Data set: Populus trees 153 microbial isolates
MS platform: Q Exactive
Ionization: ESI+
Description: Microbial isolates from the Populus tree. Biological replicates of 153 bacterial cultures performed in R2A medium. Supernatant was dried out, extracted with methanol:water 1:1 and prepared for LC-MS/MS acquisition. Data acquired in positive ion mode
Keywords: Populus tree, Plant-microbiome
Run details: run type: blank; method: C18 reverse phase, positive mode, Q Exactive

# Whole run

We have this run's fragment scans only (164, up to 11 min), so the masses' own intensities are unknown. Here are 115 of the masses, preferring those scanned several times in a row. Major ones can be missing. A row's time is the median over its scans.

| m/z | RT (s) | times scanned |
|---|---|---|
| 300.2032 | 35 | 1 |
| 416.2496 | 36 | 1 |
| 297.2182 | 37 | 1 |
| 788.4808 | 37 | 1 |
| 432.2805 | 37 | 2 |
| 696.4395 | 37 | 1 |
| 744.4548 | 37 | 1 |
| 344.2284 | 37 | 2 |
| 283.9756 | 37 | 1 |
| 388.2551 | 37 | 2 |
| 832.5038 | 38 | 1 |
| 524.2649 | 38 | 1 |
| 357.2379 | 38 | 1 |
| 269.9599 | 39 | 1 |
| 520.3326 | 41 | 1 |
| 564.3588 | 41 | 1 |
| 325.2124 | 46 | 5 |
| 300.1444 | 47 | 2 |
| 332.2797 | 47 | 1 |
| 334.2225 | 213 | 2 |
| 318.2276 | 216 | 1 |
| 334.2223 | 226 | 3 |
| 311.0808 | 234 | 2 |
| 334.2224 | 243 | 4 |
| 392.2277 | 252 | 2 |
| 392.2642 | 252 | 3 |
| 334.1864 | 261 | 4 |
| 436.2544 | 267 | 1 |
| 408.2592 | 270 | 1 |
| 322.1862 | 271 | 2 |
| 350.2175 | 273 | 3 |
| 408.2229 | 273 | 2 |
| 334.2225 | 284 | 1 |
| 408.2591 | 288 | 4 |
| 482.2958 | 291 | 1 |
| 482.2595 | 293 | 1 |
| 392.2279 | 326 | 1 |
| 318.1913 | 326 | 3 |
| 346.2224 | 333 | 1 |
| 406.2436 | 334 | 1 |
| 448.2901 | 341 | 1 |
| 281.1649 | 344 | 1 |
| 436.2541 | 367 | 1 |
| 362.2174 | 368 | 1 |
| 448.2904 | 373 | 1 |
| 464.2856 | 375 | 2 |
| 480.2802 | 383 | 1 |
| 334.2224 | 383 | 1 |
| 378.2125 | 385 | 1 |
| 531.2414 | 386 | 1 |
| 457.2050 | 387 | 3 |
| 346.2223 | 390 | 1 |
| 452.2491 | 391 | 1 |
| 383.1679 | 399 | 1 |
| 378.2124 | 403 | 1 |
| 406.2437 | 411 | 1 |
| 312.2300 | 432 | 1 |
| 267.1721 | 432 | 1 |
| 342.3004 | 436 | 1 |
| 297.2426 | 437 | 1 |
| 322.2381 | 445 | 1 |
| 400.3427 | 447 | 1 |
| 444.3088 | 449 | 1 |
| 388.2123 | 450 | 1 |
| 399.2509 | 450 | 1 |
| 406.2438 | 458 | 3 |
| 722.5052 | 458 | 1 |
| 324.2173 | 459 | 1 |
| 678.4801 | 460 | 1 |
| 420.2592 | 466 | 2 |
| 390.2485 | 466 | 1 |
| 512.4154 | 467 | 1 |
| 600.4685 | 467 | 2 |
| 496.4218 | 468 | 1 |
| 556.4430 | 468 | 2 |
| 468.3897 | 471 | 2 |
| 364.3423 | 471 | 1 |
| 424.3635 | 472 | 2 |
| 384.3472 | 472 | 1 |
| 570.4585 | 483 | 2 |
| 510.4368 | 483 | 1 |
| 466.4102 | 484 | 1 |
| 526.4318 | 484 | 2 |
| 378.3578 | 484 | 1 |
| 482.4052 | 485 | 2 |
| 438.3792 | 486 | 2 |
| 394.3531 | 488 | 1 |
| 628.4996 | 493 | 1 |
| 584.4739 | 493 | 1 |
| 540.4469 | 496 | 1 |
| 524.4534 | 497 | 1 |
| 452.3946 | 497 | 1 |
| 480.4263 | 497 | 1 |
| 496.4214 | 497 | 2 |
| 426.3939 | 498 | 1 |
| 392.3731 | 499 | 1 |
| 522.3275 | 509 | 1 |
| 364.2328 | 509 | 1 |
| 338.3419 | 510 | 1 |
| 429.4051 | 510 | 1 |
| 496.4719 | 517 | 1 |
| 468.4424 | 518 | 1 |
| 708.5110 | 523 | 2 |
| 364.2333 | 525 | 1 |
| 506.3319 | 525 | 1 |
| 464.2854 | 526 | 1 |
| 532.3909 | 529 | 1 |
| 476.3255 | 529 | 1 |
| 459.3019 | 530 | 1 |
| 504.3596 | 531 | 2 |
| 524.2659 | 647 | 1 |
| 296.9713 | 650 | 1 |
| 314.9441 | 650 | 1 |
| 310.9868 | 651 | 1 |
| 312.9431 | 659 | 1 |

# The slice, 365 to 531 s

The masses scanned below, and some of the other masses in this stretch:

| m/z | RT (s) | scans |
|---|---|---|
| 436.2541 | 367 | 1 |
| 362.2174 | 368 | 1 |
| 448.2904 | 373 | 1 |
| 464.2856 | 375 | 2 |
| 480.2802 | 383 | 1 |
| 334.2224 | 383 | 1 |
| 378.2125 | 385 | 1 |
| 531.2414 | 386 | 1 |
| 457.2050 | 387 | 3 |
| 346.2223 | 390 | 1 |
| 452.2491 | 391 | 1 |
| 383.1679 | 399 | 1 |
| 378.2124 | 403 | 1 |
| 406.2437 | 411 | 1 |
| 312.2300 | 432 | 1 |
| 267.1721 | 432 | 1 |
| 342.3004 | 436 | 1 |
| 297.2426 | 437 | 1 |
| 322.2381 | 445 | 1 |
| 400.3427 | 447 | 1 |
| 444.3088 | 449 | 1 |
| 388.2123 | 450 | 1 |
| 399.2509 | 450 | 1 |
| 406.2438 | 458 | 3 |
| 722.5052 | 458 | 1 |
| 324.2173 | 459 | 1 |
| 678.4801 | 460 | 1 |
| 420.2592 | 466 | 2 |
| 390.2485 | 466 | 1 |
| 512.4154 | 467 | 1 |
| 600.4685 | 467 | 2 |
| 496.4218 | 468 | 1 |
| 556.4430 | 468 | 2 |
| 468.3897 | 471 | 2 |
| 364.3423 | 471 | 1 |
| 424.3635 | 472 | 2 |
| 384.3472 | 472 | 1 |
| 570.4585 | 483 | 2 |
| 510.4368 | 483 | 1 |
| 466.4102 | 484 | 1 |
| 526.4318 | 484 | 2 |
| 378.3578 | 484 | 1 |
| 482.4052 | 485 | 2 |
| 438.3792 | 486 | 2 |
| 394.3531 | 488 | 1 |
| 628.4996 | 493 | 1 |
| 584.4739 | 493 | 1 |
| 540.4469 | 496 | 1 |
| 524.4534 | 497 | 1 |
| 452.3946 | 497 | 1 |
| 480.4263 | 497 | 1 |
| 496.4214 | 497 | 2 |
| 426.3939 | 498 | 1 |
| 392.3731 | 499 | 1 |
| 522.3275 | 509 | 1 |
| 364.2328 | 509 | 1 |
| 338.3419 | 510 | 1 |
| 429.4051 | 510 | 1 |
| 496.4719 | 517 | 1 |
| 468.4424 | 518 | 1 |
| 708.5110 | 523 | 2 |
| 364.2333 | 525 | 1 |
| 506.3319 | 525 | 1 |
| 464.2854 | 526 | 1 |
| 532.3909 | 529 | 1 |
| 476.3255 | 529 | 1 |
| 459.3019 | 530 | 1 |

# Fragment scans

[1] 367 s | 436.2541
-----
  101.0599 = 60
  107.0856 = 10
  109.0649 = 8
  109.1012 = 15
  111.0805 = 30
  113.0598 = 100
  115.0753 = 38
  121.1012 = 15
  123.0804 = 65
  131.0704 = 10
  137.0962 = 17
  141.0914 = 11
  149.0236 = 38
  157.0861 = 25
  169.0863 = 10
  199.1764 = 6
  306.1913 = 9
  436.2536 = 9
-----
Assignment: C20H38NO9+; most likely C20H34O9 as [M+NH4]+. No structure assigned. A better scan would help confirm this.
Peak assignments:
- 436.2536 precursor
- 306.1913 C14H28NO6+
- 157.0861 C8H13O3+
- 149.0236 C8H5O3+
- 141.0914 C8H13O2+
- 137.0962 C9H13O+
- 115.0753 C6H11O2+
- 113.0598 C6H9O2+
- 111.0805 C7H11O+
- 109.1012 C8H13+
- 109.0649 C7H9O+
- 107.0856 C8H11+
- 101.0599 C5H9O2+

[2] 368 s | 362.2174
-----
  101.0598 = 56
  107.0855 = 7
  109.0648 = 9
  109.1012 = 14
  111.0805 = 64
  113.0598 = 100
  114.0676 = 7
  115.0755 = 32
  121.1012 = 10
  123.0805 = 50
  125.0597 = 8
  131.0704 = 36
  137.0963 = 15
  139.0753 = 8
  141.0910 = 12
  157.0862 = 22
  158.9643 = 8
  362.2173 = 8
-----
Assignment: C17H32NO7+; most likely C17H28O7 as [M+NH4]+. No structure assigned.
Peak assignments:
- 362.2173 precursor
- 157.0862 C8H13O3+
- 141.0910 C8H13O2+
- 139.0753 C8H11O2+
- 137.0963 C9H13O+
- 125.0597 C7H9O2+
- 115.0755 C6H11O2+
- 113.0598 C6H9O2+
- 111.0805 C7H11O+
- 109.1012 C8H13+
- 109.0648 C7H9O+
- 107.0855 C8H11+
- 101.0598 C5H9O2+

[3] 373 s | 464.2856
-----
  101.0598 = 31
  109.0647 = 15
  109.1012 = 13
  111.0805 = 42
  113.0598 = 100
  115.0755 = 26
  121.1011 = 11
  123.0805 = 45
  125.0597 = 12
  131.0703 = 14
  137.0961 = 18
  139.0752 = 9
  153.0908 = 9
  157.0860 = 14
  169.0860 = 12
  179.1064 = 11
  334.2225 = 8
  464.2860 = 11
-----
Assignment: C22H42NO9+; most likely C22H38O9 as [M+NH4]+. No structure assigned.
Peak assignments:
- 464.2860 precursor
- 334.2225 C16H32NO6+
- 179.1064 C11H15O2+
- 157.0860 C8H13O3+
- 153.0908 C9H13O2+
- 139.0752 C8H11O2+
- 137.0961 C9H13O+
- 125.0597 C7H9O2+
- 115.0755 C6H11O2+
- 113.0598 C6H9O2+
- 111.0805 C7H11O+
- 109.1012 C8H13+
- 109.0647 C7H9O+
- 101.0598 C5H9O2+

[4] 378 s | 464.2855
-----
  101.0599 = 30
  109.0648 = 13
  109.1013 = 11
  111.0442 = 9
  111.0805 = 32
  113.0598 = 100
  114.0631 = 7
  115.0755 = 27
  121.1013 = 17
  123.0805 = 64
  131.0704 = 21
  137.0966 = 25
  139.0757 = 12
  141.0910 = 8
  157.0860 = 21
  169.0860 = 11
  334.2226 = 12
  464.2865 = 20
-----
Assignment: Best ion formula, uncertain: C22H42NO9+.
Peak assignments:
- 464.2865 precursor
- 334.2226 C16H32NO6+
- 157.0860 C8H13O3+
- 141.0910 C8H13O2+
- 139.0757 C8H11O2+
- 137.0966 C9H13O+
- 115.0755 C6H11O2+
- 113.0598 C6H9O2+
- 111.0805 C7H11O+
- 111.0442 C6H7O2+
- 109.1013 C8H13+
- 109.0648 C7H9O+
- 101.0599 C5H9O2+

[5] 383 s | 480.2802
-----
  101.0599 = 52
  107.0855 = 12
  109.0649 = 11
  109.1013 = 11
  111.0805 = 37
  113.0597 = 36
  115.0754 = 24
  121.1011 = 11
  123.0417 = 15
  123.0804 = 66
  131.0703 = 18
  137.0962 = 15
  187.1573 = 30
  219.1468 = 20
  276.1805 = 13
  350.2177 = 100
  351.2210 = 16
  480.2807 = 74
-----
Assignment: Formula candidates: C22H42NO10+, score 0.84. Assuming C22H42NO10+: assigned product ions: 350.2177 C16H32NO7+, 276.1805 C13H26NO5+, 137.0962 C9H13O+, 115.0754 C6H11O2+, 113.0597 C6H9O2+, 111.0805 C7H11O+, 109.1013 C8H13+, 109.0649 C7H9O+, 107.0855 C8H11+, 101.0599 C5H9O2+. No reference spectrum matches.

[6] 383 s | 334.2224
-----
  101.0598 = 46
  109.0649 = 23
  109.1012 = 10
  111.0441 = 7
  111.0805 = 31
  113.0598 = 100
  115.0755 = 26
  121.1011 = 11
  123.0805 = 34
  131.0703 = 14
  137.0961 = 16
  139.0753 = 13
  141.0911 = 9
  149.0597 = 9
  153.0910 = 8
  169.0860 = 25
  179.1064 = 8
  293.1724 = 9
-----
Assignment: C16H32NO6+; most likely C16H28O6 as [M+NH4]+. No structure assigned.
Peak assignments:
- 179.1064 C11H15O2+
- 153.0910 C9H13O2+
- 149.0597 C9H9O2+
- 141.0911 C8H13O2+
- 139.0753 C8H11O2+
- 137.0961 C9H13O+
- 115.0755 C6H11O2+
- 113.0598 C6H9O2+
- 111.0805 C7H11O+
- 111.0441 C6H7O2+
- 109.1012 C8H13+
- 109.0649 C7H9O+
- 101.0598 C5H9O2+

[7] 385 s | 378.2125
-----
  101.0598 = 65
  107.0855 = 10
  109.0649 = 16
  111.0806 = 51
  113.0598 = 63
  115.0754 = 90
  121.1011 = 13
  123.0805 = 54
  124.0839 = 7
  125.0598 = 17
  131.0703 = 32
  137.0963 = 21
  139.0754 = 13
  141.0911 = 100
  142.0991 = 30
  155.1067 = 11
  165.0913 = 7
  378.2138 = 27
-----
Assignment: Best ion formula, uncertain: C17H32NO8+.
Peak assignments:
- 378.2138 precursor
- 165.0913 C10H13O2+
- 155.1067 C9H15O2+
- 141.0911 C8H13O2+
- 139.0754 C8H11O2+
- 137.0963 C9H13O+
- 125.0598 C7H9O2+
- 115.0754 C6H11O2+
- 113.0598 C6H9O2+
- 111.0806 C7H11O+
- 109.0649 C7H9O+
- 107.0855 C8H11+
- 101.0598 C5H9O2+

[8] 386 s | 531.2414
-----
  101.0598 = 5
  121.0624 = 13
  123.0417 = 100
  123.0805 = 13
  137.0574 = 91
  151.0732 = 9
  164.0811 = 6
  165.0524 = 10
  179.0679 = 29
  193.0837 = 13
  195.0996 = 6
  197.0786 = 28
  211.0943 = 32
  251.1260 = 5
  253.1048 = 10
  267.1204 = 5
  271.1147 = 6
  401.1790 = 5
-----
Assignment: Formula candidates: C23H40NaO12+, score 0.19. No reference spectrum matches.

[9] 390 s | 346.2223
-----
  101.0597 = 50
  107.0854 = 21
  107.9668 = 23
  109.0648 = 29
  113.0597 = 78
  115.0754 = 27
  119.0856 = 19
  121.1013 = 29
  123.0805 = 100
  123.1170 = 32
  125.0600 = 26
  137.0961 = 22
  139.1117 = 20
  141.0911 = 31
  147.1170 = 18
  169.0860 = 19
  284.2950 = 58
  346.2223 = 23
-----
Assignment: Best ion formula, uncertain: C17H32NO6+. This spectrum alone may not be enough to confirm it.
Peak assignments:
- 346.2223 precursor
- 147.1170 C11H15+
- 141.0911 C8H13O2+
- 139.1117 C9H15O+
- 137.0961 C9H13O+
- 125.0600 C7H9O2+
- 123.1170 C9H15+
- 119.0856 C9H11+
- 115.0754 C6H11O2+
- 113.0597 C6H9O2+
- 109.0648 C7H9O+
- 107.0854 C8H11+
- 101.0597 C5H9O2+

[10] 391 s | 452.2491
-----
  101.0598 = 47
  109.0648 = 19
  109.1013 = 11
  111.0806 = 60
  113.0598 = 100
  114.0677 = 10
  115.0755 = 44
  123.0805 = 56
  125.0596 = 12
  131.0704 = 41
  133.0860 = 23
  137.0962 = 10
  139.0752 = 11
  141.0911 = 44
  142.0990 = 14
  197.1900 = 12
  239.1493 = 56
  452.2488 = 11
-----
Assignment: Best ion formula, uncertain: C20H38NO10+.
Peak assignments:
- 452.2488 precursor
- 239.1493 C10H23O6+
- 197.1900 C13H25O+
- 141.0911 C8H13O2+
- 139.0752 C8H11O2+
- 137.0962 C9H13O+
- 125.0596 C7H9O2+
- 115.0755 C6H11O2+
- 113.0598 C6H9O2+
- 111.0806 C7H11O+
- 109.1013 C8H13+
- 109.0648 C7H9O+
- 101.0598 C5H9O2+

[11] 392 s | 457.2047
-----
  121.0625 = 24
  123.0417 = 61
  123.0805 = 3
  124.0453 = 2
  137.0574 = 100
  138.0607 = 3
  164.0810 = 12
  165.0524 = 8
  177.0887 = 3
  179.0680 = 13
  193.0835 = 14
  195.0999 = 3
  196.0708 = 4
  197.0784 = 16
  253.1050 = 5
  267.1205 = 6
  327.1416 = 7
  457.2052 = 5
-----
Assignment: C20H34NaO10+; most likely C20H34O10 as [M+Na]+. No structure assigned.
Peak assignments:
- 457.2052 precursor
- 327.1416 C14H24NaO7+
- 267.1205 C12H20NaO5+
- 253.1050 C11H18NaO5+
- 197.0784 C8H14NaO4+
- 193.0835 C9H14NaO3+
- 179.0680 C8H12NaO3+
- 165.0524 C7H10NaO3+
- 137.0574 C6H10NaO2+
- 123.0417 C5H8NaO2+
- 121.0625 C6H10NaO+

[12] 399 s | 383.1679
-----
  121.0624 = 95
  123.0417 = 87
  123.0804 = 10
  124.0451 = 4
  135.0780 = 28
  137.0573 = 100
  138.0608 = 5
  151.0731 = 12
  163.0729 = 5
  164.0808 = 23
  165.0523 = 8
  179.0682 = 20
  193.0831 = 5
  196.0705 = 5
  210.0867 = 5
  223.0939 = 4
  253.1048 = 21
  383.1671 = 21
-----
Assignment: Formula candidates: C17H28NaO8+, score 0.32. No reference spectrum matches.

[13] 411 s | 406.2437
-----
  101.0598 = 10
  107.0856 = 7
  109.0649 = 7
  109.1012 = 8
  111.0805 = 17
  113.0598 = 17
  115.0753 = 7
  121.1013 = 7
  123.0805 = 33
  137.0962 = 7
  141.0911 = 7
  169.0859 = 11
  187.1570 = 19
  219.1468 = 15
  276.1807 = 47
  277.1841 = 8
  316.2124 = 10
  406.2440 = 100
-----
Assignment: Best ion formula, uncertain: C19H36NO8+. A better scan would help confirm this.
Peak assignments:
- 406.2440 precursor
- 316.2124 C16H30NO5+ (C3H6O3 lost)
- 276.1807 C13H26NO5+
- 141.0911 C8H13O2+
- 137.0962 C9H13O+
- 115.0753 C6H11O2+
- 113.0598 C6H9O2+
- 111.0805 C7H11O+
- 109.1012 C8H13+
- 109.0649 C7H9O+
- 107.0856 C8H11+
- 101.0598 C5H9O2+

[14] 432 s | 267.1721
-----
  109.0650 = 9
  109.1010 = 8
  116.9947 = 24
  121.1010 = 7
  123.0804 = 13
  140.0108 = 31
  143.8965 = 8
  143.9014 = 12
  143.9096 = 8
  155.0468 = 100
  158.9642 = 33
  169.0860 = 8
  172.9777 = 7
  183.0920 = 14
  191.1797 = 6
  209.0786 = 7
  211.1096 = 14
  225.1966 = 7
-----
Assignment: Mass differences fit C4H8 to 211.1096. Low-mass fragments fit 109.1010 C8H13+, 109.0650 C7H9O+. Formula: undetermined. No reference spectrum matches.

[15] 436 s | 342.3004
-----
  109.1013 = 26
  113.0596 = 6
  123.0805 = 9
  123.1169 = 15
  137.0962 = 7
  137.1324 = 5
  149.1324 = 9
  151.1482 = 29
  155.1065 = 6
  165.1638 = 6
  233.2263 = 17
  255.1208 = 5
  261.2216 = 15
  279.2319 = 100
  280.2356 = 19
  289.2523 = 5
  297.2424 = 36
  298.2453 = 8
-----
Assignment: C20H40NO3+; most likely C20H36O3 as [M+NH4]+. No structure assigned.
Peak assignments:
- 297.2424 C18H33O3+ (C2H7N lost)
- 289.2523 C20H33O+ (2 H2O + NH3 lost)
- 279.2319 C18H31O2+
- 261.2216 C18H29O+
- 233.2263 C17H29+
- 165.1638 C12H21+
- 155.1065 C9H15O2+
- 151.1482 C11H19+
- 149.1324 C11H17+
- 137.1324 C10H17+
- 137.0962 C9H13O+
- 123.1169 C9H15+
- 113.0596 C6H9O2+
- 109.1013 C8H13+

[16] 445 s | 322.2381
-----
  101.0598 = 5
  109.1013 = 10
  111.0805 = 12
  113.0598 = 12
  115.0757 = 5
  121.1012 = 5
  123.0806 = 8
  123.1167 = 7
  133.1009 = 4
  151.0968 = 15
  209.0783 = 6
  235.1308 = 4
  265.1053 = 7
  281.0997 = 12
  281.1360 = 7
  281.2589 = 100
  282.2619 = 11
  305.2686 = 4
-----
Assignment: Best ion formula, uncertain: C19H32NO3+. Another ion of the same compound would help confirm this. Some main peaks are unassigned, so the spectrum may be mixed.

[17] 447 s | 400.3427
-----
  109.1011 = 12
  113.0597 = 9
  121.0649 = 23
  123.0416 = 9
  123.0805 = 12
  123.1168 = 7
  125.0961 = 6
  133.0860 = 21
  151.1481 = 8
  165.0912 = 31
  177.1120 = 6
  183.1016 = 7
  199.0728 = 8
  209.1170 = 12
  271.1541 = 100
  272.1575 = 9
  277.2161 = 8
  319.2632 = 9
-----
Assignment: Best ion formula, uncertain: C23H46NO4+.
Peak assignments:
- 319.2632 C21H35O2+
- 209.1170 C12H17O3+
- 183.1016 C10H15O3+
- 165.0912 C10H13O2+
- 151.1481 C11H19+
- 125.0961 C8H13O+
- 123.1168 C9H15+
- 121.0649 C8H9O+
- 113.0597 C6H9O2+
- 109.1011 C8H13+

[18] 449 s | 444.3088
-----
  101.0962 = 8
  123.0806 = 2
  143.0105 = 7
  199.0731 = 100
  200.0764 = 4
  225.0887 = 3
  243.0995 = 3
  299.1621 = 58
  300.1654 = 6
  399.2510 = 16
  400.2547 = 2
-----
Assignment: C20H47NO7P+; most likely C20H43O7P as [M+NH4]+. No structure assigned.
Chance of each structure for C20H43O7P [M+NH4]+:
- 10% CCCCCCOCCOP(=O)(OCCOCCCC)OCCOCCCC (in silico)
- 90% something else
Peak assignments:
- 399.2510 C18H40O7P+ (C2H7N lost)
- 299.1621 C12H28O6P+
- 199.0731 C6H16O5P+
- 143.0105 C2H8O5P+
- 101.0962 C6H13O+

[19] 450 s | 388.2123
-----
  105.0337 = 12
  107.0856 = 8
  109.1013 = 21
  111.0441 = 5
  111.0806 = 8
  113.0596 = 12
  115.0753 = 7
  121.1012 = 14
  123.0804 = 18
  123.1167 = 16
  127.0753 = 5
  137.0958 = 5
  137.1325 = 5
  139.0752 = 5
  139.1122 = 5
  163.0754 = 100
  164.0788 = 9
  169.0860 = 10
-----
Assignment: Best ion formula, uncertain: C22H30NO5+. A better scan would help confirm this.
Peak assignments:
- 163.0754 C10H11O2+
- 139.1122 C9H15O+
- 139.0752 C8H11O2+
- 137.1325 C10H17+
- 137.0958 C9H13O+
- 127.0753 C7H11O2+
- 123.1167 C9H15+
- 115.0753 C6H11O2+
- 113.0596 C6H9O2+
- 111.0806 C7H11O+
- 111.0441 C6H7O2+
- 109.1013 C8H13+
- 107.0856 C8H11+
- 105.0337 C7H5O+

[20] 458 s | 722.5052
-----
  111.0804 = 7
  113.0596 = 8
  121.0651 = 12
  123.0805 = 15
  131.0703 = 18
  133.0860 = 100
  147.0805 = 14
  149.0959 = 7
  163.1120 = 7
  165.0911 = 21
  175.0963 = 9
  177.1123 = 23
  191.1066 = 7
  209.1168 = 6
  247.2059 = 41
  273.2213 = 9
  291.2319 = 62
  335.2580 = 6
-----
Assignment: [M+NH4]+ of C37H68O12; a weak lead is CCCCCCCCCc1ccc(OCCOCCOCCOCCOCCOCCOCCOCCOCCOCCOCCO)cc1 or something close to it.
Chance of each structure for C37H68O12 [M+NH4]+:
- 39% CCCCCCCCCc1ccc(OCCOCCOCCOCCOCCOCCOCCOCCOCCOCCOCCO)cc1
- 5% CCCCCCC(C)(C)c1ccc(OCCOCCOCCOCCOCCOCCOCCOCCOCCOCCOCCO)cc1
- 5% CCC(C)CCC(CC)c1ccc(OCCOCCOCCOCCOCCOCCOCCOCCOCCOCCOCCO)cc1
- 4% CCCCCC(C)(CC)c1ccc(OCCOCCOCCOCCOCCOCCOCCOCCOCCOCCOCCO)cc1
- 47% something else
Peak assignments:
- 335.2580 C21H35O3+
- 291.2319 C19H31O2+
- 273.2213 C19H29O+
- 247.2059 C17H27O+
- 209.1168 C12H17O3+
- 191.1066 C12H15O2+
- 177.1123 C8H17O4+
- 175.0963 C8H15O4+
- 165.0911 C10H13O2+
- 163.1120 C11H15O+
- 149.0959 C10H13O+
- 147.0805 C10H11O+
- 121.0651 C8H9O+
- 113.0596 C6H9O2+
- 111.0804 C7H11O+

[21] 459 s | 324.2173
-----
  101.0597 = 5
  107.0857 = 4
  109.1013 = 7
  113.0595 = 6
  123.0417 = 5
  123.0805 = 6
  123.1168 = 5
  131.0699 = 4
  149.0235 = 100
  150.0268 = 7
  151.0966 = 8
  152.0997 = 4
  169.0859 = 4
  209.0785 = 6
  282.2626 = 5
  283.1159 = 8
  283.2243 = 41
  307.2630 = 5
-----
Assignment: Composition C18H30NO4+; not identified further. Class: Benzene and substituted derivatives.
Peak assignments:
- 151.0966 C6H15O4+
- 149.0235 C8H5O3+
- 123.1168 C9H15+
- 113.0595 C6H9O2+
- 109.1013 C8H13+
- 107.0857 C8H11+
- 101.0597 C5H9O2+

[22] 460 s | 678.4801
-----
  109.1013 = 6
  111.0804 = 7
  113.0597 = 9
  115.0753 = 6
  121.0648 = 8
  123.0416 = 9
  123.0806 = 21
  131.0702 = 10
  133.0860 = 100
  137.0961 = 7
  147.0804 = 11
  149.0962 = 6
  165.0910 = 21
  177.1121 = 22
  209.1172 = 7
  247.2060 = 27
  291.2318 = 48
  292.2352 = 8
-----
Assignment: [M+NH4]+ of C35H64O11; a weak lead is CCCCCCCCCc1ccc(OCCOCCOCCOCCOCCOCCOCCOCCOCCOCCO)cc1 or something close to it.
Chance of each structure for C35H64O11 [M+NH4]+:
- 34% CCCCCCCCCc1ccc(OCCOCCOCCOCCOCCOCCOCCOCCOCCOCCO)cc1
- 6% CC(C)CC(C)CC(C)c1ccc(OCCOCCOCCOCCOCCOCCOCCOCCOCCOCCO)cc1
- 6% CCC(C)CCC(CC)c1ccc(OCCOCCOCCOCCOCCOCCOCCOCCOCCOCCO)cc1
- 4% CCCCCCC(C)(C)c1ccc(OCCOCCOCCOCCOCCOCCOCCOCCOCCOCCO)cc1
- 3% CC(C)CCCCCCc1ccc(OCCOCCOCCOCCOCCOCCOCCOCCOCCOCCO)cc1
- 47% something else
Peak assignments:
- 291.2318 C19H31O2+
- 247.2060 C17H27O+
- 209.1172 C12H17O3+
- 177.1121 C8H17O4+
- 165.0910 C10H13O2+
- 149.0962 C10H13O+
- 147.0804 C10H11O+
- 137.0961 C9H13O+
- 121.0648 C8H9O+
- 115.0753 C6H11O2+
- 113.0597 C6H9O2+
- 111.0804 C7H11O+
- 109.1013 C8H13+

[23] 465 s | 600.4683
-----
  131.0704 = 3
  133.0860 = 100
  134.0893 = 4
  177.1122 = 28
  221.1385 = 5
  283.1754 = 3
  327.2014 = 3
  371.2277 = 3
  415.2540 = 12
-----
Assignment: [M+NH4]+ of C30H62O10; probably Polidocanol, CCCCCCCCCCCCOCCOCCOCCOCCOCCOCCOCCOCCOCCO or a near isomer.
Peak assignments:
- 415.2540 C18H39O10+
- 221.1385 C10H21O5+
- 177.1122 C8H17O4+

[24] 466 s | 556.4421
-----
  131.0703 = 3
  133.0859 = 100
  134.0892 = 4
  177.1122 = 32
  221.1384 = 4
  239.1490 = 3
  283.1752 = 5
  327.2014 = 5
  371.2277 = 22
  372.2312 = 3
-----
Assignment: [M+NH4]+ of C28H58O9; a weak lead is Octaethylene glycol monododecyl ether, CCCCCCCCCCCCOCCOCCOCCOCCOCCOCCOCCOCCO or something close to it. Class: Organooxygen compounds.
Peak assignments:
- 371.2277 C16H35O9+
- 327.2014 C14H31O8+
- 283.1752 C12H27O7+
- 221.1384 C10H21O5+
- 177.1122 C8H17O4+

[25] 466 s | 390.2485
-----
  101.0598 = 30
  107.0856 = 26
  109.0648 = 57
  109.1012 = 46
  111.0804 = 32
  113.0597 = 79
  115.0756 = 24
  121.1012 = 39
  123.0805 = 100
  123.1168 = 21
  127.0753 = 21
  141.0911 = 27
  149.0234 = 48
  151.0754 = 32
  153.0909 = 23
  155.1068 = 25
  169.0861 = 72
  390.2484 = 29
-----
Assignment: C19H36NO7+; most likely C19H32O7 as [M+NH4]+. No structure assigned.
Peak assignments:
- 390.2484 precursor
- 155.1068 C9H15O2+
- 153.0909 C9H13O2+
- 151.0754 C9H11O2+
- 149.0234 C8H5O3+
- 141.0911 C8H13O2+
- 127.0753 C7H11O2+
- 123.1168 C9H15+
- 115.0756 C6H11O2+
- 113.0597 C6H9O2+
- 111.0804 C7H11O+
- 109.1012 C8H13+
- 109.0648 C7H9O+
- 107.0856 C8H11+
- 101.0598 C5H9O2+

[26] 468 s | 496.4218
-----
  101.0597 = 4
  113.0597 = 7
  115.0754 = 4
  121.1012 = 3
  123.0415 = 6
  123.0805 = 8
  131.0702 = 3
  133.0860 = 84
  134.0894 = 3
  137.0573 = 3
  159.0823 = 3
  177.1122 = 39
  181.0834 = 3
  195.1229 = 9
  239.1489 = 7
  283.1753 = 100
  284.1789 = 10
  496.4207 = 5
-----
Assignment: [M+NH4]+ of C26H54O7; a weak lead is 3,6,9,12,15,18-Hexaoxadotriacontan-1-ol, CCCCCCCCCCCCCCOCCOCCOCCOCCOCCOCCO or something close to it.
Chance of each structure for C26H54O7 [M+NH4]+:
- 43% 3,6,9,12,15,18-Hexaoxadotriacontan-1-ol, CCCCCCCCCCCCCCOCCOCCOCCOCCOCCOCCO
- 7% CCCCCCCCCCCCC(C)OCCOCCOCCOCCOCCOCCO (in silico)
- 50% something else
Peak assignments:
- 496.4207 precursor
- 283.1753 C12H27O7+
- 239.1489 C10H23O6+
- 195.1229 C8H19O5+
- 113.0597 C6H9O2+

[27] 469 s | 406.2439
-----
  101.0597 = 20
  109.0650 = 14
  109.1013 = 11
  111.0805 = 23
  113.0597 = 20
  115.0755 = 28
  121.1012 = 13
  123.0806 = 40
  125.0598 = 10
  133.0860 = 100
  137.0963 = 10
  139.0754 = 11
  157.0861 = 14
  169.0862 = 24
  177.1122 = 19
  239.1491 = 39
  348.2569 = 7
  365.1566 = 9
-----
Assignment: Best ion formula, uncertain: C19H36NO8+.
Peak assignments:
- 239.1491 C10H23O6+
- 177.1122 C8H17O4+
- 157.0861 C8H13O3+
- 139.0754 C8H11O2+
- 137.0963 C9H13O+
- 125.0598 C7H9O2+
- 115.0755 C6H11O2+
- 113.0597 C6H9O2+
- 111.0805 C7H11O+
- 109.1013 C8H13+
- 109.0650 C7H9O+
- 101.0597 C5H9O2+

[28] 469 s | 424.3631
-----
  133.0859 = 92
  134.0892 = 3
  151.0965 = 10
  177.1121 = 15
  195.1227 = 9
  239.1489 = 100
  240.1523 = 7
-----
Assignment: [M+NH4]+ of C22H46O6; probably Laureth-5, CCCCCCCCCCCCOCCOCCOCCOCCOCCO or a near isomer.
Chance of each structure for C22H46O6 [M+NH4]+:
- 44% Laureth-5, CCCCCCCCCCCCOCCOCCOCCOCCOCCO
- 17% CCCCCCCCCCC(C)OCCOCCOCCOCCOCCO
- 4% CCCCCCCCCC(CC)OCCOCCOCCOCCOCCO
- 3% CCCCCCCC(CCCC)OCCOCCOCCOCCOCCO
- 32% something else
Peak assignments:
- 239.1489 C10H23O6+
- 195.1227 C8H19O5+
- 151.0965 C6H15O4+

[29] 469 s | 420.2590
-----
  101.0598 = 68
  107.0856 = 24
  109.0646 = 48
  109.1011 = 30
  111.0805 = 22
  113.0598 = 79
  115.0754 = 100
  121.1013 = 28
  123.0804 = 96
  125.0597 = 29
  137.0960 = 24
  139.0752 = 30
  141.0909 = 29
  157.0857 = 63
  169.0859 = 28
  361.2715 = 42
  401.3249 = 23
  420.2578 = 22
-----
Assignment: C20H38NO8+; most likely C20H34O8 as [M+NH4]+. No structure assigned.
Peak assignments:
- 420.2578 precursor
- 157.0857 C8H13O3+
- 141.0909 C8H13O2+
- 139.0752 C8H11O2+
- 137.0960 C9H13O+
- 125.0597 C7H9O2+
- 115.0754 C6H11O2+
- 113.0598 C6H9O2+
- 111.0805 C7H11O+
- 109.1011 C8H13+
- 109.0646 C7H9O+
- 107.0856 C8H11+
- 101.0598 C5H9O2+

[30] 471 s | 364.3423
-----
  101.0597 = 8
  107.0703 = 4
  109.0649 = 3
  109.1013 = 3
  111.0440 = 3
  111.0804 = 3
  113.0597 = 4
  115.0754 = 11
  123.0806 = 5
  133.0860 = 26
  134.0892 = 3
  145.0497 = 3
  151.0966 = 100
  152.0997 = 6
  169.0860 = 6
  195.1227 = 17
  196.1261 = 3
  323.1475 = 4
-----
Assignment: Best ion formula, uncertain: C20H46NO4+.
Chance of each structure for C20H42O4 [M+NH4]+:
- 38% 2-[2-(2-tetradecoxyethoxy)ethoxy]ethanol, CCCCCCCCCCCCCCOCCOCCOCCO
- 62% something else
Peak assignments:
- 151.0966 C6H15O4+
- 115.0754 C6H11O2+
- 101.0597 C5H9O2+

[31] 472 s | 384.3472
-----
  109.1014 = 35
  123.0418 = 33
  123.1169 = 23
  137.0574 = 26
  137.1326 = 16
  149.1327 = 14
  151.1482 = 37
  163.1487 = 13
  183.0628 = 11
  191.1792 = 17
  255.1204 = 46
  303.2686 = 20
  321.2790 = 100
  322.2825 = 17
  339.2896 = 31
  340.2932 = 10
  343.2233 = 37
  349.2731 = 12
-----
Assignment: Mass differences fit C2H7N to 339.2896. Low-mass fragments fit 163.1487 C12H19+, 151.1482 C11H19+, 149.1327 C11H17+, 137.1326 C10H17+, 123.1169 C9H15+, 109.1014 C8H13+. Formula: undetermined. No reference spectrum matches.

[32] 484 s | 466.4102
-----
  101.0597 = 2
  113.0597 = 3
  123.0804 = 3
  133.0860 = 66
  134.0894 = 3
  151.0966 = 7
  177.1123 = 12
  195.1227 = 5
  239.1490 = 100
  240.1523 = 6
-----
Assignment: Best ion formula, uncertain: C25H56NO6+.
Chance of each structure for C25H52O6 [M+NH4]+:
- 22% CCCCCCCCCCCCCCCOCCOCCOCCOCCOCCO
- 3% CCCCCCCCCCCCCC(C)OCCOCCOCCOCCOCCO (in silico)
- 75% something else
Peak assignments:
- 239.1490 C10H23O6+
- 195.1227 C8H19O5+
- 151.0966 C6H15O4+

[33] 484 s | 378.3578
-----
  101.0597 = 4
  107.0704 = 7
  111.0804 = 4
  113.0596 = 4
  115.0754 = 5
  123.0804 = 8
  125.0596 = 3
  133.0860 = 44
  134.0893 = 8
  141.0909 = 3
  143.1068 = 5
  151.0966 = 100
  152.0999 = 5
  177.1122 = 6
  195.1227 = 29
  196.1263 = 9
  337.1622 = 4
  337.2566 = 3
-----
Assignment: [M+NH4]+ of C21H44O4; a weak lead is 2-[2-(2-pentadecoxyethoxy)ethoxy]ethanol, CCCCCCCCCCCCCCCOCCOCCOCCO or something close to it.
Peak assignments:
- 151.0966 C6H15O4+
- 143.1068 C8H15O2+
- 115.0754 C6H11O2+
- 113.0596 C6H9O2+
- 107.0704 C4H11O3+

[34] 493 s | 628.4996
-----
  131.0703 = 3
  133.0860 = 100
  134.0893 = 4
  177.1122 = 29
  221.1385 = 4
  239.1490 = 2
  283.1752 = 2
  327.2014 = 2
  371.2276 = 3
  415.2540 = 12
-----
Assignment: [M+NH4]+ of C32H66O10; a weak lead is CCCCCCCCCCCCCCOCCOCCOCCOCCOCCOCCOCCOCCOCCO or something close to it.
Peak assignments:
- 415.2540 C18H39O10+
- 221.1385 C10H21O5+
- 177.1122 C8H17O4+

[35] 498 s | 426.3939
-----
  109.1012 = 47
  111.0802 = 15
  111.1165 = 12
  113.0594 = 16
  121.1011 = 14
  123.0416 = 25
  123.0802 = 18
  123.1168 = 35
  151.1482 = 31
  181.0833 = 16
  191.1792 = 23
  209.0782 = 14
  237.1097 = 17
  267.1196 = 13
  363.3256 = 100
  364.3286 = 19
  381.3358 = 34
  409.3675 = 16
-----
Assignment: Composition C26H52NO3+; not identified further.
Peak assignments:
- 409.3675 C26H49O3+ (NH3 lost)
- 381.3358 C24H45O3+ (C2H7N lost)
- 363.3256 C24H43O2+
- 191.1792 C14H23+
- 151.1482 C11H19+
- 123.1168 C9H15+
- 113.0594 C6H9O2+
- 111.1165 C8H15+
- 111.0802 C7H11O+
- 109.1012 C8H13+

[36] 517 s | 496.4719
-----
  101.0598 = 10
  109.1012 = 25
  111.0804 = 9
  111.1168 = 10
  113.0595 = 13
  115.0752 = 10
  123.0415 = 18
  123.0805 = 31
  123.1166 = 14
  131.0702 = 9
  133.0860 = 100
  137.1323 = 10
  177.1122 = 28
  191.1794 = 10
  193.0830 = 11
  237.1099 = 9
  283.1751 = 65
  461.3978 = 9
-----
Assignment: Low-mass fragments fit 137.1323 C10H17+, 123.1166 C9H15+, 115.0752 C6H11O2+, 113.0595 C6H9O2+, 111.1168 C8H15+, 111.0804 C7H11O+, 109.1012 C8H13+, 101.0598 C5H9O2+. Formula: undetermined. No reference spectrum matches.

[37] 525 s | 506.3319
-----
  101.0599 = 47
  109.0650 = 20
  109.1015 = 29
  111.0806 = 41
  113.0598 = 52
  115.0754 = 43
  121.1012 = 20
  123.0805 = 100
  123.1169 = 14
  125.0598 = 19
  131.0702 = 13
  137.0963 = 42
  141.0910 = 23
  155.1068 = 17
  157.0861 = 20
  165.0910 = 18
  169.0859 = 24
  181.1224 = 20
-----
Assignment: Best ion formula, uncertain: C25H48NO9+.
Peak assignments:
- 181.1224 C11H17O2+
- 165.0910 C10H13O2+
- 157.0861 C8H13O3+
- 155.1068 C9H15O2+
- 141.0910 C8H13O2+
- 137.0963 C9H13O+
- 125.0598 C7H9O2+
- 123.1169 C9H15+
- 115.0754 C6H11O2+
- 113.0598 C6H9O2+
- 111.0806 C7H11O+
- 109.1015 C8H13+
- 109.0650 C7H9O+
- 101.0599 C5H9O2+

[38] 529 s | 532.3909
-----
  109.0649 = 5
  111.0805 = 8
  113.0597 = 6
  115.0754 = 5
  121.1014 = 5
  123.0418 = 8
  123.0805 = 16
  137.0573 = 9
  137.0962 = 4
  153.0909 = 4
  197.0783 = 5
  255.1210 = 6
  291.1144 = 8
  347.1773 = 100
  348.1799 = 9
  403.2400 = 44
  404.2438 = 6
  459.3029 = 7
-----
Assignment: Low-mass fragments fit 113.0597 C6H9O2+, 111.0805 C7H11O+. Formula: undetermined. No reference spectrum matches.

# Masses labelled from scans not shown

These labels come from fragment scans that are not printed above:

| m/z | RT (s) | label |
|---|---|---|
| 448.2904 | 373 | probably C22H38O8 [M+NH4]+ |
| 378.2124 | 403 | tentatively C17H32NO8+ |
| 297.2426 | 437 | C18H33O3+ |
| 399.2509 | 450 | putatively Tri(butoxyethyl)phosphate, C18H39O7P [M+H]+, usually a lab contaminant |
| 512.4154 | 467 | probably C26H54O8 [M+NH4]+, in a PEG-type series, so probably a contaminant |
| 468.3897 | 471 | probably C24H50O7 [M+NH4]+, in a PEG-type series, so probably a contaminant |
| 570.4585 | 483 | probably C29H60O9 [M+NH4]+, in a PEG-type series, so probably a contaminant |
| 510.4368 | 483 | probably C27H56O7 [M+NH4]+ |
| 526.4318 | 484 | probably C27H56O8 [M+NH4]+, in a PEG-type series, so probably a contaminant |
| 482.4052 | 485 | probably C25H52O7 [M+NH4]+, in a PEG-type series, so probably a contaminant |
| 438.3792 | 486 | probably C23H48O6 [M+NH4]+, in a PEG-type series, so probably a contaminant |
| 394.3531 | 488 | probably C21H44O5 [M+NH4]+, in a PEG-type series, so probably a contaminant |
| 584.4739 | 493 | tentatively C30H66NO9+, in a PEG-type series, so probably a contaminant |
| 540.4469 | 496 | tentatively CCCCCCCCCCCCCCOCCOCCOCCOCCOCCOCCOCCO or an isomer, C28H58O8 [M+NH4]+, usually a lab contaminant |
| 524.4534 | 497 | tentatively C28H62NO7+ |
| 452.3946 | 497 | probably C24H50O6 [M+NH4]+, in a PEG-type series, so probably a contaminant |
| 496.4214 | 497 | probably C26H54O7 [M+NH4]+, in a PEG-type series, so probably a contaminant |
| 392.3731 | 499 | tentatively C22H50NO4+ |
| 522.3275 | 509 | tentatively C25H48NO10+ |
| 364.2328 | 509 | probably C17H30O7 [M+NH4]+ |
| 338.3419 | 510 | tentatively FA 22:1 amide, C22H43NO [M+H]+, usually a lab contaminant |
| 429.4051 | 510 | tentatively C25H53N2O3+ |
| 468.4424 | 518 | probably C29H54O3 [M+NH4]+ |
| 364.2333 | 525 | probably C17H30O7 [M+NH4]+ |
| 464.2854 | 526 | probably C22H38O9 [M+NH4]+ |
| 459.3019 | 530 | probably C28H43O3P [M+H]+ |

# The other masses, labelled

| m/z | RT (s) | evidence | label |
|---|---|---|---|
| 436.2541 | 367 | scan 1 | probably C20H34O9 [M+NH4]+ |
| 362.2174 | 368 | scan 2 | probably C17H28O7 [M+NH4]+ |
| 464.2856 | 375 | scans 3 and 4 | probably C22H38O9 [M+NH4]+ |
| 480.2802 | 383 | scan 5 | no label |
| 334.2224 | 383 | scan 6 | probably C16H28O6 [M+NH4]+ |
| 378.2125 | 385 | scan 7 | tentatively C17H32NO8+ |
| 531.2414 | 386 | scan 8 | no label |
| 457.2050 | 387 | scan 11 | probably C20H34O10 [M+Na]+ |
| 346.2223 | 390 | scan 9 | tentatively C17H32NO6+ |
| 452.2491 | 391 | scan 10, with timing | probably [M+NH4]+ of the molecule that gives 457.2050 (C20H34O10) |
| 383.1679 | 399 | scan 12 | no label |
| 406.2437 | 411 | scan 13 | tentatively C19H36NO8+ |
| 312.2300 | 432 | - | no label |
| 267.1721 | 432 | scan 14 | no label |
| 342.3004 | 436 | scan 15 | probably C20H36O3 [M+NH4]+ |
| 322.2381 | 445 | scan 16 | tentatively C19H32NO3+ (the spectrum may be mixed) |
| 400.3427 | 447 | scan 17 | tentatively C23H46NO4+ |
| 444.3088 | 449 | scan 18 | probably C20H43O7P [M+NH4]+ |
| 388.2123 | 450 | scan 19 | tentatively C22H30NO5+ |
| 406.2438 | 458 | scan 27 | tentatively C19H36NO8+ |
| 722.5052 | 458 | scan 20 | tentatively CCCCCCCCCc1ccc(OCCOCCOCCOCCOCCOCCOCCOCCOCCOCCOCCO)cc1 or an isomer, C37H68O12 [M+NH4]+, usually a lab contaminant |
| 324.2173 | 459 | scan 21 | C18H30NO4+ |
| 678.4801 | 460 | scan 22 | tentatively CCCCCCCCCc1ccc(OCCOCCOCCOCCOCCOCCOCCOCCOCCOCCO)cc1 or an isomer, C35H64O11 [M+NH4]+, usually a lab contaminant |
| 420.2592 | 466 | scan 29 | probably C20H34O8 [M+NH4]+ |
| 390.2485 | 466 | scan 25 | probably C19H32O7 [M+NH4]+ |
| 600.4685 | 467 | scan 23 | likely Polidocanol or an isomer, C30H62O10 [M+NH4]+, usually a lab contaminant |
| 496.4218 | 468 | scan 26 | tentatively 3,6,9,12,15,18-Hexaoxadotriacontan-1-ol or an isomer, C26H54O7 [M+NH4]+, usually a lab contaminant |
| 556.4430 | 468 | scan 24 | tentatively Octaethylene glycol monododecyl ether or an isomer, C28H58O9 [M+NH4]+, usually a lab contaminant |
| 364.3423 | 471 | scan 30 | tentatively C20H46NO4+ |
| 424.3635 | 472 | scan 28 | likely Laureth-5 or an isomer, C22H46O6 [M+NH4]+, usually a lab contaminant |
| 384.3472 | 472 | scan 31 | no label |
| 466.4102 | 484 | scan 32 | tentatively C25H56NO6+ |
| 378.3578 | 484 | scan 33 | tentatively 2-[2-(2-pentadecoxyethoxy)ethoxy]ethanol or an isomer, C21H44O4 [M+NH4]+, usually a lab contaminant |
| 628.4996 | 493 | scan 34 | tentatively CCCCCCCCCCCCCCOCCOCCOCCOCCOCCOCCOCCOCCOCCO or an isomer, C32H66O10 [M+NH4]+, usually a lab contaminant |
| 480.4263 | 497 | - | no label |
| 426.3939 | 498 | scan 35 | C26H52NO3+ |
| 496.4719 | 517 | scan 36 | no label |
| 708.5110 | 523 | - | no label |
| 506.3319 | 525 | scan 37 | tentatively C25H48NO9+ |
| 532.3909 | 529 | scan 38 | no label |
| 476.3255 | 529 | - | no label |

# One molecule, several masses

- At 387 s, 2 masses probably come from one molecule, C20H34O10: 457.2050 [M+Na]+ and 452.2491 [M+NH4]+.